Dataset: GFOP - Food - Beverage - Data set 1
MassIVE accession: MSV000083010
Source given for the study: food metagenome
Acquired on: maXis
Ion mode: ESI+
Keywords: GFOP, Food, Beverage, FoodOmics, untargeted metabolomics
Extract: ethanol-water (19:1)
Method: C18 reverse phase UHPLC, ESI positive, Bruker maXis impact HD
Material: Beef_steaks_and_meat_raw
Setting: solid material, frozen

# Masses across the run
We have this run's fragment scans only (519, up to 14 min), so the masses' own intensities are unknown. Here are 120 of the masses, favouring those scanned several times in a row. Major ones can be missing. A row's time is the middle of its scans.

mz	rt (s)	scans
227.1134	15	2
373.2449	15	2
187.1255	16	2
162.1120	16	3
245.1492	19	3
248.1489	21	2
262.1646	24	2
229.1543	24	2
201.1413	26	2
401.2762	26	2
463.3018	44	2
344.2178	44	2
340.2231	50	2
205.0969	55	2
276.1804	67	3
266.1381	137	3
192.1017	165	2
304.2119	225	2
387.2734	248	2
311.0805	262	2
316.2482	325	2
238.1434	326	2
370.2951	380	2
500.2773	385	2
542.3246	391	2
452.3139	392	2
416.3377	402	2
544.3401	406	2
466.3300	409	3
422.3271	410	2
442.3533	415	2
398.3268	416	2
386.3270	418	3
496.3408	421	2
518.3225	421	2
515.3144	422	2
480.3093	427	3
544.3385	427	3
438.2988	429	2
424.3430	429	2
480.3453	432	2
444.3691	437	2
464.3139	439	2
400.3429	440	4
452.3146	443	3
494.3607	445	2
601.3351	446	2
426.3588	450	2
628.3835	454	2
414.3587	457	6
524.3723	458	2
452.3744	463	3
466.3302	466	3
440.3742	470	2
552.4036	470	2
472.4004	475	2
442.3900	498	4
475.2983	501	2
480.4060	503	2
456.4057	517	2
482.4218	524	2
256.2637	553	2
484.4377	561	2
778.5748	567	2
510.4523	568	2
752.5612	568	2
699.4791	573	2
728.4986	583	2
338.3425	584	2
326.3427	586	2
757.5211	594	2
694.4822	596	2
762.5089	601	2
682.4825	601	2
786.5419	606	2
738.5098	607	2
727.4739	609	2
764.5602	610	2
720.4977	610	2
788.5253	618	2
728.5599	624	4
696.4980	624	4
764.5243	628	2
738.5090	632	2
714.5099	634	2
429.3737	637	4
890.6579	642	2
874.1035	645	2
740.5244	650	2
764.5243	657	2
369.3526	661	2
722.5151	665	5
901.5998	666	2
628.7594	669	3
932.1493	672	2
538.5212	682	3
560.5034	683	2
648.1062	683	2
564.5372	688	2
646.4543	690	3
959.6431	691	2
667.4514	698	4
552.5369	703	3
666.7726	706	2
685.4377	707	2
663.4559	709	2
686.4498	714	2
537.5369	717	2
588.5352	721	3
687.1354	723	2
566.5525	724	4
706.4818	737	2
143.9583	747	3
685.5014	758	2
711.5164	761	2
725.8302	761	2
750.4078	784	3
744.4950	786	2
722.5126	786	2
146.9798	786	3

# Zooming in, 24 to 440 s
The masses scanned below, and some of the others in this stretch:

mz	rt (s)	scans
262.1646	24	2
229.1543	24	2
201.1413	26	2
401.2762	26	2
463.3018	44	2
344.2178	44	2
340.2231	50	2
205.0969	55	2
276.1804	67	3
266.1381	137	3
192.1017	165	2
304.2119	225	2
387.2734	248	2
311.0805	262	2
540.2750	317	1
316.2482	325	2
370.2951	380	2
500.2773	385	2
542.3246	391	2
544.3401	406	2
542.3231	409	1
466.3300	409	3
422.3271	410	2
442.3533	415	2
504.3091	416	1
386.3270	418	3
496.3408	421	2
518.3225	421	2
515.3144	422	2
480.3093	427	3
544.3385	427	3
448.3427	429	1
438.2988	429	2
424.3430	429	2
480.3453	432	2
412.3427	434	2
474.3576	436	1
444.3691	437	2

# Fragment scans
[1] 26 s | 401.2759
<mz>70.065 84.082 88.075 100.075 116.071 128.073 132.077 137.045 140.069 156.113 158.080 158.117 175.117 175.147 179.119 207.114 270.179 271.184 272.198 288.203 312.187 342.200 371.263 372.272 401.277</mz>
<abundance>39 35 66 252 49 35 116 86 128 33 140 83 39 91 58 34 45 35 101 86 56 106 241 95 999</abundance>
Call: Neutral losses: CH2O to 371.263, C3H9N to 342.200. By mass alone: 116.071 C5H10NO2+, 88.075 C4H10NO+, 84.082 C5H10N+, 70.065 C4H8N+. Ranked ion formulas (unconfirmed): C19H37N4O5+ 0.10.

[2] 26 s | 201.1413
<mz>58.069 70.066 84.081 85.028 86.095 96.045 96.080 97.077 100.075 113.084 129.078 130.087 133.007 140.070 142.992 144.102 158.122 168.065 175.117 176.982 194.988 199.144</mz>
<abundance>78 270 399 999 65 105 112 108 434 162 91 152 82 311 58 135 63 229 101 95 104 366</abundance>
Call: By mass alone: 96.080 C6H10N+, 84.081 C5H10N+.

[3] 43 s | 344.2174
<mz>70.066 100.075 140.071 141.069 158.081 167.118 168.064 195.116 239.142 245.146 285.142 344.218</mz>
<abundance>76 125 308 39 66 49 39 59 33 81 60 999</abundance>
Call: Neutral losses: C3H9N to 285.142. Fragment formulas: 140.071 C7H10NO2+, 100.075 C5H10NO+, 70.066 C4H8N+. Best ion formula, uncertain: C16H30N3O5+. Confidence 0.59.

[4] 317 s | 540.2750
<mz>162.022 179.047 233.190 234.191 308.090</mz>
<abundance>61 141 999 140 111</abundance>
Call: Assigned product ions: 308.090 C10H18N3O6S+, 233.190 C16H25O+, 162.022 C5H8NO3S+. C26H42N3O7S+; most likely C26H41N3O7S as [M+H]+. No structure assigned. Confidence 0.70. Likely class: Carboxylic acids and derivatives.

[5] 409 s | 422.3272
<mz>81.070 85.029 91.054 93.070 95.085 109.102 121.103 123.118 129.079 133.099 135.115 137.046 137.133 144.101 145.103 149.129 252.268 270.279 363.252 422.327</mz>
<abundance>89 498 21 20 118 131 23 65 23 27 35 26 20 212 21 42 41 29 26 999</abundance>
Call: Fragments: 144.101 C7H14NO2+, 85.029 C4H5O2+. Lipid: CAR 18:3 (C25H43NO4, [M+H]+). Double-bond position and branching are not determined.

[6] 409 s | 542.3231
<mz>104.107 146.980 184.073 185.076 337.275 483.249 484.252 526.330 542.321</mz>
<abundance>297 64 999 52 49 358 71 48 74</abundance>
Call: Assigned product ions: 483.249 C23H41NaO7P+, 146.980 C2H5NaO4P+, 104.107 C5H14NO+. The ion is C26H50NNaO7P+. Confidence 0.97. Likely class: Glycerophospholipids.

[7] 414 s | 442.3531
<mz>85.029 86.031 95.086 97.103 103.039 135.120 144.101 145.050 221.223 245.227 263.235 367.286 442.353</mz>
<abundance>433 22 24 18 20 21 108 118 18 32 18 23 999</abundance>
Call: acylcarnitine; CAR 18:1;O; C25H47NO5; [M+H]+.

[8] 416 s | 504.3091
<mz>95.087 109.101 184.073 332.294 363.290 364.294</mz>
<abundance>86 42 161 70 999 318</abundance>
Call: The ion is C25H47NO7P+. Confidence 1.00. Likely class: Glycerophospholipids.

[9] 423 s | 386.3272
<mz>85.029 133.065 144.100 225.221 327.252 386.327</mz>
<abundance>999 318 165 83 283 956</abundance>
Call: Assigned product ions: 327.252 C19H35O4+, 225.221 C15H29O+, 133.065 C9H9O+, 85.029 C4H5O2+. acylcarnitine; CAR 15:0; C22H43NO4; [M+H]+. Branching and the place of the chain on the backbone are not determined.

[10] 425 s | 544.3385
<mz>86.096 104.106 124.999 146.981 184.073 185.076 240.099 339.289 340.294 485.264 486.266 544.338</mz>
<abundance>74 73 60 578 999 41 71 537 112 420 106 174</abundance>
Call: Fragment formulas: 485.264 C23H43NaO7P+, 339.289 C21H39O3+, 146.981 C2H5NaO4P+, 104.106 C5H14NO+, 86.096 C5H12N+. The ion is C26H52NNaO7P+. Confidence 0.95. Likely class: Glycerophospholipids.

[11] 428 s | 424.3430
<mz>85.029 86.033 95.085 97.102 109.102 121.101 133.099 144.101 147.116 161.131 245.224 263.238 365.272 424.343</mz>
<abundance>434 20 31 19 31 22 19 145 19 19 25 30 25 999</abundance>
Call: Peaks explained: 263.238 C18H31O+, 144.101 C7H14NO2+, 121.101 C9H13+, 109.102 C8H13+, 95.085 C7H11+, 85.029 C4H5O2+. CAR 18:2, C25H45NO4, [M+H]+; acylcarnitine by its class-specific fragments.

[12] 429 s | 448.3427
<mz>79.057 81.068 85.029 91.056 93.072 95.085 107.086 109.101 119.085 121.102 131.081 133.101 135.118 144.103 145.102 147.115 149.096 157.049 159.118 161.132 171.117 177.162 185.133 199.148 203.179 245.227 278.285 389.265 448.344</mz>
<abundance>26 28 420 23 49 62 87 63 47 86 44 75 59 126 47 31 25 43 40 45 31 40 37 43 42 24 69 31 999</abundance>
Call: Assigned ions: 278.285 C19H36N+, 144.103 C7H14NO2+, 133.101 C10H13+, 121.102 C9H13+, 107.086 C8H11+, 85.029 C4H5O2+. Fragments are those of a acylcarnitine. Mass fits CAR 20:4, C27H45NO4, as [M+H]+. The chain is known only by its carbons and double bonds.

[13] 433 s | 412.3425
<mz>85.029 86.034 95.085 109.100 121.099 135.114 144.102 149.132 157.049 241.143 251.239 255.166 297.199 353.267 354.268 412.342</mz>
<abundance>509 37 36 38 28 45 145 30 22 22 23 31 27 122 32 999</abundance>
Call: Assigned product ions: 353.267 C21H37O4+, 144.102 C7H14NO2+, 85.029 C4H5O2+. Lipid: CAR 17:1 (C24H45NO4, [M+H]+). Double-bond position and branching are not determined.

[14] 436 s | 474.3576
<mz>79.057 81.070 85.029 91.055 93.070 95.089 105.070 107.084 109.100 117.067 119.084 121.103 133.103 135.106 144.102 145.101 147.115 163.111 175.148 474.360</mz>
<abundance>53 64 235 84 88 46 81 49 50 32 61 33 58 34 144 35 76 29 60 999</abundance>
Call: Fragment formulas: 144.102 C7H14NO2+, 93.070 C7H9+, 91.055 C7H7+, 85.029 C4H5O2+. The ion is C29H48NO4+. Confidence 0.96.

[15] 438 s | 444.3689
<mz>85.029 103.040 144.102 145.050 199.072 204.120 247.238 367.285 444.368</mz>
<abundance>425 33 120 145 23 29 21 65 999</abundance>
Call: Peaks explained: 145.050 C6H9O4+, 85.029 C4H5O2+. Level 3: CAR 18:0;O | C25H49NO5 | [M+H]+.

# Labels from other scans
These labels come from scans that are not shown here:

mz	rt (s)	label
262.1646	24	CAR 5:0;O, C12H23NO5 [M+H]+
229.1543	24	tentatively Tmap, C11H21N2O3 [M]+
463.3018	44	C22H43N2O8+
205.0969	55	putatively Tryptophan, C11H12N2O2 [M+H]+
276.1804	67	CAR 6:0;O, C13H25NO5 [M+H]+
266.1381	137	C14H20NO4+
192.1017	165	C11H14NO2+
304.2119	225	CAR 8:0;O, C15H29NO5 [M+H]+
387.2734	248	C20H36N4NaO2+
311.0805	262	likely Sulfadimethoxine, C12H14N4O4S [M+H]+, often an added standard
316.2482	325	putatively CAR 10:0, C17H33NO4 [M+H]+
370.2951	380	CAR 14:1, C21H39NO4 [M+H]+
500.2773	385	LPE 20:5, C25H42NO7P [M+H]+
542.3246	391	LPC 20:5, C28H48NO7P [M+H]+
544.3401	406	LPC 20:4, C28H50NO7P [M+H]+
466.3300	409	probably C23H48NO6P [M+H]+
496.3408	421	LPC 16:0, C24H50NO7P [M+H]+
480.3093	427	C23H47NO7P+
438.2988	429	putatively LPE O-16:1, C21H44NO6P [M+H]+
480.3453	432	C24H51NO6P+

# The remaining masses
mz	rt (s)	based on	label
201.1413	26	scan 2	unknown
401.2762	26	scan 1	unknown
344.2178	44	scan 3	tentatively C16H30N3O5+
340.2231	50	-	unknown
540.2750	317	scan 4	probably C26H41N3O7S [M+H]+
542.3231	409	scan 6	C26H50NNaO7P+
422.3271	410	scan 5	CAR 18:3, C25H43NO4 [M+H]+
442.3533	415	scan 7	CAR 18:1;O, C25H47NO5 [M+H]+
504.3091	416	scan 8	C25H47NO7P+
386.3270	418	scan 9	CAR 15:0, C22H43NO4 [M+H]+
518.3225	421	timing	probably [M+Na]+ of the molecule that gives 496.3408 (LPC 16:0)
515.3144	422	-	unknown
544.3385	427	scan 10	C26H52NNaO7P+
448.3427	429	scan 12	CAR 20:4, C27H45NO4 [M+H]+
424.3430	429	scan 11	CAR 18:2, C25H45NO4 [M+H]+
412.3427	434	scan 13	CAR 17:1, C24H45NO4 [M+H]+
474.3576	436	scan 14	C29H48NO4+
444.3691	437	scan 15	CAR 18:0;O, C25H49NO5 [M+H]+

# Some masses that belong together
- At 421 s, 2 masses probably come from one molecule, LPC 16:0 (C24H50NO7P): 496.3408 [M+H]+ and 518.3225 [M+Na]+.